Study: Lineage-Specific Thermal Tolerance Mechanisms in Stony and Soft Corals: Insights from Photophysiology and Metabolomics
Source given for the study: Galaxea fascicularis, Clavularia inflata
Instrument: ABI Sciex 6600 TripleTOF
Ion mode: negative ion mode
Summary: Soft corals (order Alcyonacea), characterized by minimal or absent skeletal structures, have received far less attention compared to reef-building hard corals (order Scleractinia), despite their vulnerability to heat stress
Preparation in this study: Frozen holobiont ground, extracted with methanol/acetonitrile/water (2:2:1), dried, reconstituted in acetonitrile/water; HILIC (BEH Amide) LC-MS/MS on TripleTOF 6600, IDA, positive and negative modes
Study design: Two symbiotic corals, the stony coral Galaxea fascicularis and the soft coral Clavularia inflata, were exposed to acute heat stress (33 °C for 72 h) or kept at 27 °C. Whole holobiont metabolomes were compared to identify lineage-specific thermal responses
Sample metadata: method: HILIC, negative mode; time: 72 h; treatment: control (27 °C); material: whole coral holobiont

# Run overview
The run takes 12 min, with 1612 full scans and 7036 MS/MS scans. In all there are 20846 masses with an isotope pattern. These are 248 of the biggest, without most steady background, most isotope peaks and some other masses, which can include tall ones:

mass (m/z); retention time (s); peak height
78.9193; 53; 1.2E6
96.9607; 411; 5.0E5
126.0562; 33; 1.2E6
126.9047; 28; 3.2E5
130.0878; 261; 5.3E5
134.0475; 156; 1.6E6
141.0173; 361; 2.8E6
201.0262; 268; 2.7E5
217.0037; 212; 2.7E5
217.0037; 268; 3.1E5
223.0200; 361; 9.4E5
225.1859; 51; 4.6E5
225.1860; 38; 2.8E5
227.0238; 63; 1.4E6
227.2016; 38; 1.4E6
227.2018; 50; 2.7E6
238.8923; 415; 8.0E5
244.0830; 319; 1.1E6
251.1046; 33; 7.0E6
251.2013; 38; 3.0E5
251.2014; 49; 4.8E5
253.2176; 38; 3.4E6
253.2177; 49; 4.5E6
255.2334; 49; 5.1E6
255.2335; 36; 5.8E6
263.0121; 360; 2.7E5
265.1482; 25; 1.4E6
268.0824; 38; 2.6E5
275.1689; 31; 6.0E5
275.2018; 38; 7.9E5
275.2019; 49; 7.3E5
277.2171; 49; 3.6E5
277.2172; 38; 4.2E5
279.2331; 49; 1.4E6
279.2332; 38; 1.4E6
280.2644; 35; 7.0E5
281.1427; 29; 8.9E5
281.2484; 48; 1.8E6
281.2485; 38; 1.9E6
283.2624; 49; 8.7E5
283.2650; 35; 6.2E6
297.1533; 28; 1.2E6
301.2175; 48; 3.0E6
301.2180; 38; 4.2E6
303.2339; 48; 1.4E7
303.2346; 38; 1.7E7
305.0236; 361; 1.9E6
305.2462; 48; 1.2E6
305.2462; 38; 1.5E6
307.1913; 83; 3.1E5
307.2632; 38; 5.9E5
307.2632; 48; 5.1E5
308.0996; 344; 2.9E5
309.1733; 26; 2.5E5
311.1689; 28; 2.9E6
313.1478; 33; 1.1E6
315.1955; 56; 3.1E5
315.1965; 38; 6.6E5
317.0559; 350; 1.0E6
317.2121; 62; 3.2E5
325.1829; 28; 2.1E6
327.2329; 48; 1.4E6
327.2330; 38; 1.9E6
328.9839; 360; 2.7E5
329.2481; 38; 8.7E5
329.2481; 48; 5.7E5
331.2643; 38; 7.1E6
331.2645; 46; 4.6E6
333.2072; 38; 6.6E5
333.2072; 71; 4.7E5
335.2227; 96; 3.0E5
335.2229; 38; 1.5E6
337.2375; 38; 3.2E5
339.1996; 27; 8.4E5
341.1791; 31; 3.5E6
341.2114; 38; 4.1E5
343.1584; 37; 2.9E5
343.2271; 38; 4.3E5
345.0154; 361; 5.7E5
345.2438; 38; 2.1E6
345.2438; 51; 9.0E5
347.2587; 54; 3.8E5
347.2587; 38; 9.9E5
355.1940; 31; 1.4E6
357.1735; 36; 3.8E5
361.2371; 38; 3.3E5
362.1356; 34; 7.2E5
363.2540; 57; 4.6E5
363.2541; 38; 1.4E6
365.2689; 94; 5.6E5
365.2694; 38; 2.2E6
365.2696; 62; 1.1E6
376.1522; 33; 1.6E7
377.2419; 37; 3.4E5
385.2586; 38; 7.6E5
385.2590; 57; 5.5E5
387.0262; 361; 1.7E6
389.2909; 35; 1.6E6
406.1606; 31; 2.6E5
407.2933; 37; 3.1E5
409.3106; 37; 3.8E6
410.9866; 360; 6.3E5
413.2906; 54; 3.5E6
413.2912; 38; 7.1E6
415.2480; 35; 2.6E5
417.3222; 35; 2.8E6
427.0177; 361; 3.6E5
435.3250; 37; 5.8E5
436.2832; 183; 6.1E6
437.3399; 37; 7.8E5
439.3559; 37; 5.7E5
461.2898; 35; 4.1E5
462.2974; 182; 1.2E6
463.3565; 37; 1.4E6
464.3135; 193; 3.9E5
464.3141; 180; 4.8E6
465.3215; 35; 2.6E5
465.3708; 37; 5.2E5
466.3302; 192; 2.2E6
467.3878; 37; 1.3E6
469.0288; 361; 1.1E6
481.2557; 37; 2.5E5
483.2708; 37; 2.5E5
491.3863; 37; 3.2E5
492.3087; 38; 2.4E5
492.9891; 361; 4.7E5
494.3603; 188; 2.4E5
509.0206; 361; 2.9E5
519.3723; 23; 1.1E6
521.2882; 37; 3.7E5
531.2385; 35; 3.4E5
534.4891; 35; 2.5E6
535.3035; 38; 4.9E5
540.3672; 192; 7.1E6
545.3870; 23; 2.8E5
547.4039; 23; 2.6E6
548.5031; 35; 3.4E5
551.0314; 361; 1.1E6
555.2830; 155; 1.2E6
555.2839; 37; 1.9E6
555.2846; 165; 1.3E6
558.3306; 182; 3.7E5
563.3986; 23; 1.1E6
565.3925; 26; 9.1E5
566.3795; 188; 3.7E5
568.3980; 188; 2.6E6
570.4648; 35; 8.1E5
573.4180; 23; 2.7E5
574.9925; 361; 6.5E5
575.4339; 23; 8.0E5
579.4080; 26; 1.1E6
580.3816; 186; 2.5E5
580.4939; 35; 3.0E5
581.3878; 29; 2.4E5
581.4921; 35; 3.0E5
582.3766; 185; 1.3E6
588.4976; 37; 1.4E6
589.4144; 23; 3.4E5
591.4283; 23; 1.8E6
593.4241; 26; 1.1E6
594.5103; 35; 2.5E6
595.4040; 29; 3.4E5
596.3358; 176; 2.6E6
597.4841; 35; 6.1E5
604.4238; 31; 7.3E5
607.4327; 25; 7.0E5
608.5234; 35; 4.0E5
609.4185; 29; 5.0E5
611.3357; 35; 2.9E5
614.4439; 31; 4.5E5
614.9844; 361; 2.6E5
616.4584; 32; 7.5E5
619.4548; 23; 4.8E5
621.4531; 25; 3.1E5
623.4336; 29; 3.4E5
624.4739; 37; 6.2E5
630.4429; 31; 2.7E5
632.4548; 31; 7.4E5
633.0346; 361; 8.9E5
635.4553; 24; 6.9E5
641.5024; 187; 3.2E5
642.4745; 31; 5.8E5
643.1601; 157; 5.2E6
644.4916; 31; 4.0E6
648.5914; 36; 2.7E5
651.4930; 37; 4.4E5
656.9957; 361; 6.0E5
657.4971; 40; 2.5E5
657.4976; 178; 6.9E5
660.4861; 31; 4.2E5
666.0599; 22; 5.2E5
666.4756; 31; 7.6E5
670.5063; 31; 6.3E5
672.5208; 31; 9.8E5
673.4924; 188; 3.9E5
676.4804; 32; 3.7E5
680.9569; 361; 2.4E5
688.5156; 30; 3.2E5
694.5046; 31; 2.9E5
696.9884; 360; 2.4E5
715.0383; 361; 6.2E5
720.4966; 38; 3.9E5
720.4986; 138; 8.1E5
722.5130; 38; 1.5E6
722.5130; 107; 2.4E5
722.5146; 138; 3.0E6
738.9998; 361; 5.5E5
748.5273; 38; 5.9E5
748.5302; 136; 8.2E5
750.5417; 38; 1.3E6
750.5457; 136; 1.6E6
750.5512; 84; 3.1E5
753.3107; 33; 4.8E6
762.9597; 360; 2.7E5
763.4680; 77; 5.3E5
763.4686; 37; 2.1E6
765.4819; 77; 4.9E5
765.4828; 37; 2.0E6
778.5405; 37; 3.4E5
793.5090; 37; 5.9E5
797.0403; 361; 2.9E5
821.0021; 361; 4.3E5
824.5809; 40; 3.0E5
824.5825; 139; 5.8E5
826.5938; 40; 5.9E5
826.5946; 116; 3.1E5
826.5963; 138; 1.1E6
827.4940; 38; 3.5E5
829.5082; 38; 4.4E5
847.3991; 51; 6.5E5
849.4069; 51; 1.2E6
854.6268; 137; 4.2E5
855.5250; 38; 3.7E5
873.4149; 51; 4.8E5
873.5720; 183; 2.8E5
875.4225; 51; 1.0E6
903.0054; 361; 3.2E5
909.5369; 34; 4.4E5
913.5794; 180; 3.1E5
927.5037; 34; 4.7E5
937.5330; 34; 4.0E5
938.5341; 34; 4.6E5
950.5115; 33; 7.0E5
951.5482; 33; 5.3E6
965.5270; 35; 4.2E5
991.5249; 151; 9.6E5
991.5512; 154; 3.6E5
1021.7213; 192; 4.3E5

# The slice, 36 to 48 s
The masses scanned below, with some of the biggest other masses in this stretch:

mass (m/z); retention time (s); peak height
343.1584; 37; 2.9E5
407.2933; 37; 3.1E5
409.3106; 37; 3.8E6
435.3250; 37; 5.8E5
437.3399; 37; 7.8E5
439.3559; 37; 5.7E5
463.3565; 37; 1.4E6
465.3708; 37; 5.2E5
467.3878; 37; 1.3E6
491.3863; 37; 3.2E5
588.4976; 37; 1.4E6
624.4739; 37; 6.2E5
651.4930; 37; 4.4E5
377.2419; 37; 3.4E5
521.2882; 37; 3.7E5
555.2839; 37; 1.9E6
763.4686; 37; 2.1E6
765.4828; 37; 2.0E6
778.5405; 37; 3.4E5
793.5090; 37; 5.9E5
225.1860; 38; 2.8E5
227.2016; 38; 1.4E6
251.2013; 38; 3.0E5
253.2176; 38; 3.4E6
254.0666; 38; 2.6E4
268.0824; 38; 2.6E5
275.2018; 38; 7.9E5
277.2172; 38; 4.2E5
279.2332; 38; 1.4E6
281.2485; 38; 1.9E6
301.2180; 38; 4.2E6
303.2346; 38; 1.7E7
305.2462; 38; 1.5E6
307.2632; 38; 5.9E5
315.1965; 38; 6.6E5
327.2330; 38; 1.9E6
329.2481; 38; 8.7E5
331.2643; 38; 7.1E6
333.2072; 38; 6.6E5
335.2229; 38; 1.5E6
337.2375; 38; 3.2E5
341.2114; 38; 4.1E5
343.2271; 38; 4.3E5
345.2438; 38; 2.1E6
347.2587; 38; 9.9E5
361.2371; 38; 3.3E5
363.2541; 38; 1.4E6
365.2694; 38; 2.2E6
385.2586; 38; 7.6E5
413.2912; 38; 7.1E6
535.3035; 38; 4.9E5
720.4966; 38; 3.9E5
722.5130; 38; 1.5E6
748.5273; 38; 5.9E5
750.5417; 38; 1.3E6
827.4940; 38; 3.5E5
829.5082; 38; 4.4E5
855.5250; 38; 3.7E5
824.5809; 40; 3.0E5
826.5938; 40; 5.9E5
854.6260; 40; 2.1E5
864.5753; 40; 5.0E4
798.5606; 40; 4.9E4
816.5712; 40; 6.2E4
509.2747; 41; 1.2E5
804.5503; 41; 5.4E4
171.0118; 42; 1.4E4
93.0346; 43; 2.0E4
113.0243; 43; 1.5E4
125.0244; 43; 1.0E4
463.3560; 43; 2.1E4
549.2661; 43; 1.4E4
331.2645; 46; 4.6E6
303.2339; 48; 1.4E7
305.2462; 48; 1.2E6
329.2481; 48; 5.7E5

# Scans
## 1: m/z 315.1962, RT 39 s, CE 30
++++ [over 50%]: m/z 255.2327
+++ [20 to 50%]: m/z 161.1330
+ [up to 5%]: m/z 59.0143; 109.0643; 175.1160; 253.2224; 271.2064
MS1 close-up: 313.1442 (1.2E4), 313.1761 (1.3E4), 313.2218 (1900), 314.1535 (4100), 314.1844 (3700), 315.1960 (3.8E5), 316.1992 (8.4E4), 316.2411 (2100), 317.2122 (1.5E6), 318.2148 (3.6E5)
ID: Composition C20H27O3-; not identified further. Another ion of the same compound would help confirm this. Some main peaks are unassigned, so the spectrum may be mixed.

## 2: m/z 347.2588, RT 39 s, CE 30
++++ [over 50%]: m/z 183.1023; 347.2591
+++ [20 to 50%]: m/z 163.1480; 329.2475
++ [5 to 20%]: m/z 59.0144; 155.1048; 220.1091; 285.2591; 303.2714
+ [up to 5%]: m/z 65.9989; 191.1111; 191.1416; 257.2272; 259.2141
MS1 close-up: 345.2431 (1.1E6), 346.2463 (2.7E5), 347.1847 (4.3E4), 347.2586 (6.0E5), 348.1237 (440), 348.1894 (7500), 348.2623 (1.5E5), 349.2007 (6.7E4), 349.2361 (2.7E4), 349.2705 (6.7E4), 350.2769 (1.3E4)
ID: Composition C22H35O3-; not identified further. This scan alone may not settle the call. (p = 0.90).
Peak formulas, by exact mass: 347.2591 C22H35O3- precursor; 329.2475 C22H33O2- (loss of H2O); 285.2591 C21H33- (loss of CH2O3); 257.2272 C19H29- (loss of C3H6O3); 183.1023 C10H15O3-; 59.0144 C2H3O2-

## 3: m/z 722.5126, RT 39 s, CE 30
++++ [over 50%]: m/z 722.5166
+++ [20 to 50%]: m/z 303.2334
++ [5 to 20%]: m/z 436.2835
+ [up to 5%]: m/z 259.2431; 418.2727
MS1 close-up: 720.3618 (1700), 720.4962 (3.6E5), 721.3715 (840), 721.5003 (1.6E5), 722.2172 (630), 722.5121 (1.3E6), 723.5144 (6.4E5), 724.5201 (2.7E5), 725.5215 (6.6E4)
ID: C41H73NO7P-; most likely C41H74NO7P as [M-H]-. No structure assigned. (p = 0.99).
Peak formulas, by exact mass: 722.5166 C41H73NO7P- precursor; 436.2835 C21H43NO6P-; 303.2334 C20H31O2-

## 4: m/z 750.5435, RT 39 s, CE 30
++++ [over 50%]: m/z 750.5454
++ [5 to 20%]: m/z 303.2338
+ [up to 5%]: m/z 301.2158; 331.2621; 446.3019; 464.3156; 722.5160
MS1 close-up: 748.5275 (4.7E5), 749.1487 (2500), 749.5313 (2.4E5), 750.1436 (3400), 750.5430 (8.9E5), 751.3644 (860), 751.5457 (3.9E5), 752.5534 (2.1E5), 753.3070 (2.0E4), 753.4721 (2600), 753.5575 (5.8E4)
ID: Lipid PE O-38:5 (C43H78NO7P, [M-H]-); chains and positions are not fixed. (p = 0.91).
Peak formulas, by exact mass: 750.5454 C43H77NO7P- precursor; 722.5160 C41H73NO7P- (loss of C2H4); 464.3156 C23H47NO6P-; 303.2338 C20H31O2-

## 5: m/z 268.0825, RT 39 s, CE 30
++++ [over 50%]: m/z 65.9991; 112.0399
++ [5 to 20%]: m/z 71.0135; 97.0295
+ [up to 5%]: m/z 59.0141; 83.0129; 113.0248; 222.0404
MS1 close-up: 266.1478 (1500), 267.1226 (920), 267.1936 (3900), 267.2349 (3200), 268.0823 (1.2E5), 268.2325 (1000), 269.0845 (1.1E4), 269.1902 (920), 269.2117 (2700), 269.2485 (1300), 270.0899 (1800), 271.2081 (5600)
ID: Ion formula probably C12H14NO6-. Another ion of the same compound would help confirm this. (p = 0.69).
Peak formulas, by exact mass: 112.0399 C5H6NO2-; 97.0295 C5H5O2-; 71.0135 C3H3O2-; 65.9991 C3NO-

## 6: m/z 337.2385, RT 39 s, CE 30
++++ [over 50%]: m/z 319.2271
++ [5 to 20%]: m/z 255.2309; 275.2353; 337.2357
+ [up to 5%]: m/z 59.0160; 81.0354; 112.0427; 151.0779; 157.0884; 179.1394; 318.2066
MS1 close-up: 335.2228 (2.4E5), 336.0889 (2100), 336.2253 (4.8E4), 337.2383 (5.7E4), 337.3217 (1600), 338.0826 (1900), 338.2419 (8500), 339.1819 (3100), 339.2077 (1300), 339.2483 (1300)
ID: Tentatively the lipid FA 18:3 (C18H30O2, [M+CH3COO]-). Another ion of the same compound would help confirm this. (p = 0.64).
Peak formulas, by exact mass: 337.2357 C20H33O4- precursor; 319.2271 C20H31O3- (loss of H2O)

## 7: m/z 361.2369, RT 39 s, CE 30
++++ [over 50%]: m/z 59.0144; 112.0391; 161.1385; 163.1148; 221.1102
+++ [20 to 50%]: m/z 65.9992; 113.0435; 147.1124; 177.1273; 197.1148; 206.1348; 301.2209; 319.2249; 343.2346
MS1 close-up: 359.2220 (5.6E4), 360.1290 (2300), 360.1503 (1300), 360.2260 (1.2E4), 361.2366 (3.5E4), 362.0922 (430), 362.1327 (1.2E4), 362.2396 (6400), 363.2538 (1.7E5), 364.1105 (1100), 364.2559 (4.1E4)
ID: Ion formula probably C22H33O4-. Another ion of the same compound would help confirm this. Some main peaks are unassigned, so the spectrum may be mixed.

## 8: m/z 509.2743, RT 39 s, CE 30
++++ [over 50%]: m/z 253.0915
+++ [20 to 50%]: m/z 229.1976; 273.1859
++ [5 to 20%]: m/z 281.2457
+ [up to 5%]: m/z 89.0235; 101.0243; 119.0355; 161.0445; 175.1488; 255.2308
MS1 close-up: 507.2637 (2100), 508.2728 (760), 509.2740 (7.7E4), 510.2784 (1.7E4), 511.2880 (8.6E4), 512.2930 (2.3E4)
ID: Likely the lipid MGMG 18:5 (C27H42O9, [M-H]-). (p = 0.80).
Peak formulas, by exact mass: 273.1859 C18H25O2-; 253.0915 C9H17O8-

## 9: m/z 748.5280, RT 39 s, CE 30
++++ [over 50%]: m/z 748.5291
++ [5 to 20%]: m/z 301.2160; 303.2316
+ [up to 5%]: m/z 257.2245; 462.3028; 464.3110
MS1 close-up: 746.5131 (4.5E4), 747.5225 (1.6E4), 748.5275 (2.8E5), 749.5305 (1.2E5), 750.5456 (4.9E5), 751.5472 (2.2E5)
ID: C43H75NO7P-; most likely C43H76NO7P as [M-H]-. No structure assigned. (p = 0.99).
Peak formulas, by exact mass: 748.5291 C43H75NO7P- precursor; 303.2316 C20H31O2-; 301.2160 C20H29O2-

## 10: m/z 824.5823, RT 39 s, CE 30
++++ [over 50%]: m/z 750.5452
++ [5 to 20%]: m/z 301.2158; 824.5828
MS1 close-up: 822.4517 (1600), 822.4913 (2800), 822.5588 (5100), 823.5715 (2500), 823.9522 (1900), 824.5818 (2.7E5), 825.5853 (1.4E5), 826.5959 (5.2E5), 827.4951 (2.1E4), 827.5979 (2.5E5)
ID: Composition C46H83NO9P-; not identified further. (p = 0.99). Class: Glycerophospholipids.
Peak formulas, by exact mass: 824.5828 C46H83NO9P- precursor; 750.5452 C43H77NO7P- (loss of C3H6O2); 301.2158 C20H29O2-

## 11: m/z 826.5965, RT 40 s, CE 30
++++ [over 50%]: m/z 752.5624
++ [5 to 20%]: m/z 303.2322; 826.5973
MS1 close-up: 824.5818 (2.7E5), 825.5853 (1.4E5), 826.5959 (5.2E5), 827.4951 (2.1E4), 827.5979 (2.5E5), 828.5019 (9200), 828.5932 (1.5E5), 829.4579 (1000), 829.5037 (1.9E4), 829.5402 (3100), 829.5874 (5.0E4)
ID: Lipid PC O-36:4 (C44H82NO7P, [M+CH3COO]-); chains and positions are not fixed. (p = 0.93).
Peak formulas, by exact mass: 826.5973 C46H85NO9P- precursor; 752.5624 C43H79NO7P- (loss of C3H6O2); 303.2322 C20H31O2-

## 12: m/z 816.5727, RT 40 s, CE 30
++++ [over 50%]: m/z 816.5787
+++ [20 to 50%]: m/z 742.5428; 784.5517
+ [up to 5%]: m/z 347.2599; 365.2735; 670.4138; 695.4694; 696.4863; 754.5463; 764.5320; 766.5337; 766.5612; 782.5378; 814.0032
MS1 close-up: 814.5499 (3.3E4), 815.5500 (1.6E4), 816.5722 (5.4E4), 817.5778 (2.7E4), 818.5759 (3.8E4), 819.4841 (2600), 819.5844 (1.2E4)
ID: Tentatively the lipid PC 34:2 (C42H80NO8P, [M+CH3COO]-). (p = 0.51).
Peak formulas, by exact mass: 816.5787 C44H83NO10P- precursor; 784.5517 C43H79NO9P- (loss of CH4O); 766.5612 C40H81NO10P- (loss of C4H2); 742.5428 C41H77NO8P- (loss of C3H6O2)

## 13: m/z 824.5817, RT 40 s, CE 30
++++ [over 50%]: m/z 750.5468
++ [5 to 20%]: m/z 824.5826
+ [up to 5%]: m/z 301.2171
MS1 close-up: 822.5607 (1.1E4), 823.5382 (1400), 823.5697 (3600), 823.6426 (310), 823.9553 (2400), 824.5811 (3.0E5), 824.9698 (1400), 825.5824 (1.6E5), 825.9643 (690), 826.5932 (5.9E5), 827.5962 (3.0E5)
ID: Composition C46H83NO9P-; not identified further. (p = 0.99). Class: Glycerophospholipids.
Peak formulas, by exact mass: 824.5826 C46H83NO9P- precursor; 750.5468 C43H77NO7P- (loss of C3H6O2); 301.2171 C20H29O2-

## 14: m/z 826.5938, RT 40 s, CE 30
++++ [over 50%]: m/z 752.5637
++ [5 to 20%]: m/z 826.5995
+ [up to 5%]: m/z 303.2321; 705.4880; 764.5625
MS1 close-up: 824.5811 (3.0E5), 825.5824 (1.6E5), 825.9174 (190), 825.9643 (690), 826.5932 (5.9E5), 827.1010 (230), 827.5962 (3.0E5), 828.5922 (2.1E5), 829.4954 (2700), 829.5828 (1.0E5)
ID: Lipid PC O-36:4 (C44H82NO7P, [M+CH3COO]-); chains and positions are not fixed. (p = 0.93).
Peak formulas, by exact mass: 826.5995 C46H85NO9P- precursor; 303.2321 C20H31O2-

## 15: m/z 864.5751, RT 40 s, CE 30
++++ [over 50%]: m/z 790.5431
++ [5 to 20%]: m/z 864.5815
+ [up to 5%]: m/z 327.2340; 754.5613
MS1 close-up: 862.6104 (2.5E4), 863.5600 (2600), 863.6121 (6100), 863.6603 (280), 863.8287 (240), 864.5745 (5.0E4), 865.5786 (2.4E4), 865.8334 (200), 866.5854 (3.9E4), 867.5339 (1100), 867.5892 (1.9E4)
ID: Composition C48H83NO10P-; not identified further. (p = 0.97) Class: Glycerophospholipids.

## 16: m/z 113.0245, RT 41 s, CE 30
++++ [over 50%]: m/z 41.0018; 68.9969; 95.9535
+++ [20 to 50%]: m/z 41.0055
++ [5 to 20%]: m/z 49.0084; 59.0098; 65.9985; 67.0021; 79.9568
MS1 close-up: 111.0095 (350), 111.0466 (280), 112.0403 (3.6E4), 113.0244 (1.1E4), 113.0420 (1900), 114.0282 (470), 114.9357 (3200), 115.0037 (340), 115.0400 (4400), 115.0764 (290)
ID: Ion formula probably C5H5O3-. This scan alone may not settle the call. Some main peaks are unassigned, so the spectrum may be mixed.

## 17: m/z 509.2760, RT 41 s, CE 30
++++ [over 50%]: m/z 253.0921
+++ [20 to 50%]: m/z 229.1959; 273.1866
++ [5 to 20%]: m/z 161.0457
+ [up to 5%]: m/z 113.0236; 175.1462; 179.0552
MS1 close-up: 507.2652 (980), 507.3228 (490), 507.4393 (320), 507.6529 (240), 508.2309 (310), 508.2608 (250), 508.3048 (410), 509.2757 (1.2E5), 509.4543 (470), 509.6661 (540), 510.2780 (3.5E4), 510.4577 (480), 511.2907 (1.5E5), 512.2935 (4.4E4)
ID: Likely the lipid MGMG 18:5 (C27H42O9, [M-H]-). (p = 0.80).
Peak formulas, by exact mass: 273.1866 C18H25O2-; 253.0921 C9H17O8-; 229.1959 C17H25-; 161.0457 C6H9O5-

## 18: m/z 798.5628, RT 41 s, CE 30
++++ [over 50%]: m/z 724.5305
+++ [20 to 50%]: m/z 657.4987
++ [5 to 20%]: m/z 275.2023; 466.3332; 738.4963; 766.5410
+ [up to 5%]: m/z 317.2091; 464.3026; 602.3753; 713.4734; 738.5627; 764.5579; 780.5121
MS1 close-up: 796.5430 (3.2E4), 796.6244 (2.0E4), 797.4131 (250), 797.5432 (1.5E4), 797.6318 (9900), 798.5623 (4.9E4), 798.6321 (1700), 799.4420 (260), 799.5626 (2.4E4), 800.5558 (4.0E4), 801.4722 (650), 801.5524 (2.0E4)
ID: Composition C44H81NO9P-; not identified further. (p = 0.95). Class: Glycerophospholipids. This scan alone may not settle the call.
Peak formulas, by exact mass: 766.5410 C43H77NO8P- (loss of CH4O); 724.5305 C41H75NO7P- (loss of C3H6O2); 657.4987 C41H70O4P-; 275.2023 C18H27O2-

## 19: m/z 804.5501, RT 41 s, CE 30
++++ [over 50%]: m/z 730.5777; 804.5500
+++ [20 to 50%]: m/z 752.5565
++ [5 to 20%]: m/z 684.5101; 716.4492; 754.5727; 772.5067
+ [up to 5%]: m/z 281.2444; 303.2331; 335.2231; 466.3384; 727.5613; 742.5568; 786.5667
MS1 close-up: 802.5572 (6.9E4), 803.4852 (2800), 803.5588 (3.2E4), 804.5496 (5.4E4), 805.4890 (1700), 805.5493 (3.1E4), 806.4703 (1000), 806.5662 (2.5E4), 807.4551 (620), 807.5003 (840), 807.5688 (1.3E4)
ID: Ion formula probably C46H79NO8P-.

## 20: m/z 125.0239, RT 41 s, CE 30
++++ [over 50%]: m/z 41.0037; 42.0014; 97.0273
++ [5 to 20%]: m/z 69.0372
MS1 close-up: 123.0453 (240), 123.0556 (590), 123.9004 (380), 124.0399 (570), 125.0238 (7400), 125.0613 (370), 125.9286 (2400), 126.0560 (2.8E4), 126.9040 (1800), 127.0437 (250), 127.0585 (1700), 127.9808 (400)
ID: Ion formula probably C6H5O3-.

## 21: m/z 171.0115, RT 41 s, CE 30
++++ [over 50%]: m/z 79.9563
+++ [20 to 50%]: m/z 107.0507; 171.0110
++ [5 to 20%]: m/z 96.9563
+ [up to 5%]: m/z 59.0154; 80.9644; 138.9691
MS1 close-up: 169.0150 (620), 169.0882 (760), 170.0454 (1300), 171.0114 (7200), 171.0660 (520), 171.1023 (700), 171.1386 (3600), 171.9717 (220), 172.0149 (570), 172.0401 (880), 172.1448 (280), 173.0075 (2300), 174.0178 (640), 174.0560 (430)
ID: Ion formula probably C7H5O5-. The selected precursor is its M+2 isotope peak.

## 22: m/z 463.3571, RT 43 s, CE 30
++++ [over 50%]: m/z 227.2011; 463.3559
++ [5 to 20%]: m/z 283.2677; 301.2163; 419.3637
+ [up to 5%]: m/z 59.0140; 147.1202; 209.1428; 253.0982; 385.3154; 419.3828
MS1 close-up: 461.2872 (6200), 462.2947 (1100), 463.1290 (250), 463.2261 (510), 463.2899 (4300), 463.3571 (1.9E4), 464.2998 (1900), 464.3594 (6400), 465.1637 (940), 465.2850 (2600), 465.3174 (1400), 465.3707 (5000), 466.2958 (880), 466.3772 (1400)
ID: Likely the lipid FA 32:8 (C32H48O2, [M-H]-). This scan alone may not settle the call. (p = 0.76).
Peak formulas, by exact mass: 463.3559 C32H47O2- precursor; 301.2163 C20H29O2-; 227.2011 C14H27O2-; 59.0140 C2H3O2-

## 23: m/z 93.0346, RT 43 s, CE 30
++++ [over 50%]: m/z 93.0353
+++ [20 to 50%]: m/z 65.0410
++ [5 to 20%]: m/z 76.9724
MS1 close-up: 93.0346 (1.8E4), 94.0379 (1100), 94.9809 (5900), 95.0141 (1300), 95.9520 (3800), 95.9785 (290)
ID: Composition C6H5O-; not identified further. This scan alone may not settle the call.

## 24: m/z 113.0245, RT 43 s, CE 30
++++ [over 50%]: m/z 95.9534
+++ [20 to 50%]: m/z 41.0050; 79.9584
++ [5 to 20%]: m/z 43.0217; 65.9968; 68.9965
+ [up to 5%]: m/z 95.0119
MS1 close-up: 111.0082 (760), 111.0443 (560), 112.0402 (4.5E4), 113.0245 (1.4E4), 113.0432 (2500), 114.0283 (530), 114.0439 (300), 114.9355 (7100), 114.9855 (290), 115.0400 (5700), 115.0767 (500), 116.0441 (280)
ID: Ion formula probably C5H5O3-. This scan alone may not settle the call. Some main peaks are unassigned, so the spectrum may be mixed.

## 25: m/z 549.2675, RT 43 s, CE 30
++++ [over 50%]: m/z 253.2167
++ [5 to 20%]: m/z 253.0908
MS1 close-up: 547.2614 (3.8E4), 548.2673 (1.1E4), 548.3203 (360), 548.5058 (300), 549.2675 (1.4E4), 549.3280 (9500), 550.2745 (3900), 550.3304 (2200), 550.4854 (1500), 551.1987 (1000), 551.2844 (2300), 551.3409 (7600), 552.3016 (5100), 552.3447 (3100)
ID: Likely 1,3,5-tris(6-isocyanatohexyl)-1,3,5-triazin-2,4,6-trione, O=C=NCCCCCCn1c(=O)n(CCCCCCN=C=O)c(=O)n(CCCCCCN=C=O)c1=O (C24H36N6O6, [M+HCOO]-). (p = 0.76).
Peak formulas, by exact mass: 253.2167 C16H29O2-

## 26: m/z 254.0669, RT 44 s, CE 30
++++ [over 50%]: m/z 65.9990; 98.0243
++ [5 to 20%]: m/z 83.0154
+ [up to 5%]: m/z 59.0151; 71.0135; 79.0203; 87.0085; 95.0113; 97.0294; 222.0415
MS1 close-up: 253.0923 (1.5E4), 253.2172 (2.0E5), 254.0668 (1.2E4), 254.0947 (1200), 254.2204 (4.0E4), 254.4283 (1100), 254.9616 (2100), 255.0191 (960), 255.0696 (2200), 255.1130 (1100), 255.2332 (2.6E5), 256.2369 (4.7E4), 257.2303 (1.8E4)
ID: Ion formula probably C11H12NO6-. (p = 0.80) The spectrum may be mixed.
Peak formulas, by exact mass: 98.0243 C4H4NO2-; 71.0135 C3H3O2-; 65.9990 C3NO-

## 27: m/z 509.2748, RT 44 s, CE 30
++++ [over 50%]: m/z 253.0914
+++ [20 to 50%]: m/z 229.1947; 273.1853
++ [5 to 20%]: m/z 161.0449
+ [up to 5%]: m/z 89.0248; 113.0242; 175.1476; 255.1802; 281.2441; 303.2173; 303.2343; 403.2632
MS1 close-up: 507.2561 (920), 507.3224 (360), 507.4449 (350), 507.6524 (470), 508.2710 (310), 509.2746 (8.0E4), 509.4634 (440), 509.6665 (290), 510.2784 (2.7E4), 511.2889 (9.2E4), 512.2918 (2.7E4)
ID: Likely the lipid MGMG 18:5 (C27H42O9, [M-H]-). (p = 0.79).
Peak formulas, by exact mass: 273.1853 C18H25O2-; 253.0914 C9H17O8-; 161.0449 C6H9O5-

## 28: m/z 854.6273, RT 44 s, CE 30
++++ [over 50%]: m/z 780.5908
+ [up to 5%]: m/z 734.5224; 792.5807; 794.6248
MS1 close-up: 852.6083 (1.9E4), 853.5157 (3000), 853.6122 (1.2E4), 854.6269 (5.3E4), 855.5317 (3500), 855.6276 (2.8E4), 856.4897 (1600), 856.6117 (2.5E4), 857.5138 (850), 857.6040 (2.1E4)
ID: Composition C48H89NO9P-; not identified further. (p = 0.94). Class: Glycerophospholipids.
Peak formulas, by exact mass: 780.5908 C45H83NO7P- (loss of C3H6O2)

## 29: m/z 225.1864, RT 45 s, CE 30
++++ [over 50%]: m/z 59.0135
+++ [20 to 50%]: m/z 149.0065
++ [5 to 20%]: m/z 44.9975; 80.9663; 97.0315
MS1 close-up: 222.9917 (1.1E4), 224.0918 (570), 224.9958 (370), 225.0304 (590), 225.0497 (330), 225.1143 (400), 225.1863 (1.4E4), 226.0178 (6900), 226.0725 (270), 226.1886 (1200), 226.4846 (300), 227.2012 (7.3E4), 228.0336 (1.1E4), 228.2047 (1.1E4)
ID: Tentatively the lipid FA 14:1 (C14H26O2, [M-H]-). (p = 0.58).
Peak formulas, by exact mass: 59.0135 C2H3O2-; 44.9975 CHO2-

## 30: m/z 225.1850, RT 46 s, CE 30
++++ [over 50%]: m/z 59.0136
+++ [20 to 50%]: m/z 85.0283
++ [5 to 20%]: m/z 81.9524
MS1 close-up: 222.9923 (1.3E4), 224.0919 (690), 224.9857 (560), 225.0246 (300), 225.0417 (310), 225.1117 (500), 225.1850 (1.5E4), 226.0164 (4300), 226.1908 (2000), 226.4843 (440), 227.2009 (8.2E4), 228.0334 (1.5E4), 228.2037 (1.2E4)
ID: Ion formula probably C14H25O2-. (p = 0.61).
Peak formulas, by exact mass: 59.0136 C2H3O2-

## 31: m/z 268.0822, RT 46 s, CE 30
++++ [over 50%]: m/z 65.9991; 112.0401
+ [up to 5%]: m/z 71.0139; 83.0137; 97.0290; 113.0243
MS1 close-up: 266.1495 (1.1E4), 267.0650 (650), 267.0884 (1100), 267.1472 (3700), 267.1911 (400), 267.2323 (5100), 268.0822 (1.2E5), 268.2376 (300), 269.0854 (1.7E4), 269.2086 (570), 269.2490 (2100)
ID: Formula C12H15NO6 ([M-H]-), rings plus double bonds: 6. No structure assigned.
Peak formulas, by exact mass: 112.0401 C5H6NO2-; 97.0290 C5H5O2-; 65.9991 C3NO-

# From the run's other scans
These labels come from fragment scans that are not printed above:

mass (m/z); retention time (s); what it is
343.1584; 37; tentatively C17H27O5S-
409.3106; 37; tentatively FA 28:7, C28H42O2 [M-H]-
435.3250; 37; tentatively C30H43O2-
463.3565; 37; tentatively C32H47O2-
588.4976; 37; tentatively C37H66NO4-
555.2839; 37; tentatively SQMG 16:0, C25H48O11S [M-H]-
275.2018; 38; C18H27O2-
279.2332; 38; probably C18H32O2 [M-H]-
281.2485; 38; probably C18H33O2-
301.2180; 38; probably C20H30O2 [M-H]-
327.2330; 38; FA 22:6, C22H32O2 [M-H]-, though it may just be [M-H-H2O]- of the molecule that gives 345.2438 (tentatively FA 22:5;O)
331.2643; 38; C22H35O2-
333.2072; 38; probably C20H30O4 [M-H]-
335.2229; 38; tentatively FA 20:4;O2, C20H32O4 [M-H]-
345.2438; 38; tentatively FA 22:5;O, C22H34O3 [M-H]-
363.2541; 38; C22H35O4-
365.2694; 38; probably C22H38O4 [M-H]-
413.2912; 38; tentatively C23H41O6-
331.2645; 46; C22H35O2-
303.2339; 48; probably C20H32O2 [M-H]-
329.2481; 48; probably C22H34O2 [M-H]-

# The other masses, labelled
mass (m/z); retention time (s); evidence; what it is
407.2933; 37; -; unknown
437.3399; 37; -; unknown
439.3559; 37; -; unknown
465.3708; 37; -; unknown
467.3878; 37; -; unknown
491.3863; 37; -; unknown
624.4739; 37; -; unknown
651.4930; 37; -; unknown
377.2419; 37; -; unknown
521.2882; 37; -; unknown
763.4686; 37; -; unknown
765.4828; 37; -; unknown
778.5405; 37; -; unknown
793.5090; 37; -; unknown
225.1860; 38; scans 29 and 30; tentatively FA 14:1, C14H26O2 [M-H]-
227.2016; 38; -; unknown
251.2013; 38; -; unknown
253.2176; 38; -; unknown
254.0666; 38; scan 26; tentatively C11H12NO6- (the spectrum may be mixed)
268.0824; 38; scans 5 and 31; probably C12H15NO6 [M-H]-
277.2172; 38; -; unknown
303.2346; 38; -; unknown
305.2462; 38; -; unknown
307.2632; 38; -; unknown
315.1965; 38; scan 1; probably C20H27O3- (the spectrum may be mixed)
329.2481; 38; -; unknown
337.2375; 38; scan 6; tentatively FA 18:3, C18H30O2 [M+CH3COO]-
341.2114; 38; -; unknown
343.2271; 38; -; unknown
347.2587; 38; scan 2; probably C22H35O3-
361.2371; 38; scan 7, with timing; tentatively C22H33O4- (the spectrum may be mixed), though it may just be [M-H+CH3COONa]- of the molecule that gives 279.2332 (C18H32O2)
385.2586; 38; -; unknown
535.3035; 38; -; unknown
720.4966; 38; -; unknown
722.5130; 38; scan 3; probably C41H74NO7P [M-H]-
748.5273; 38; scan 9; probably C43H76NO7P [M-H]-
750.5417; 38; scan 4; PE O-38:5, C43H78NO7P [M-H]-
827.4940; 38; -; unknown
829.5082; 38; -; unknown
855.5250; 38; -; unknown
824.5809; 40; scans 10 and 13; C46H83NO9P-
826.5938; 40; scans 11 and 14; PC O-36:4, C44H82NO7P [M+CH3COO]-
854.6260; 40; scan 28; C48H89NO9P-
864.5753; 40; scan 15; C48H83NO10P-
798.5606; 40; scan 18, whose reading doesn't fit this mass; unknown
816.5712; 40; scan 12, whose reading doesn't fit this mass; unknown
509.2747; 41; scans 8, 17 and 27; likely MGMG 18:5, C27H42O9 [M-H]-
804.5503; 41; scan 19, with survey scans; probably an isotope peak of 802.5551, and not the ion that its scan alone suggests
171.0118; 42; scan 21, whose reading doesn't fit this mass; unknown
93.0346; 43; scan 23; probably C6H5O-
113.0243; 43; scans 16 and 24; tentatively C5H5O3- (the spectrum may be mixed)
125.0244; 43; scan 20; tentatively C6H5O3-
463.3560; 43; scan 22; likely FA 32:8, C32H48O2 [M-H]-
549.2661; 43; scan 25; likely 1,3,5-tris(6-isocyanatohexyl)-1,3,5-triazin-2,4,6-trione, C24H36N6O6 [M+HCOO]-
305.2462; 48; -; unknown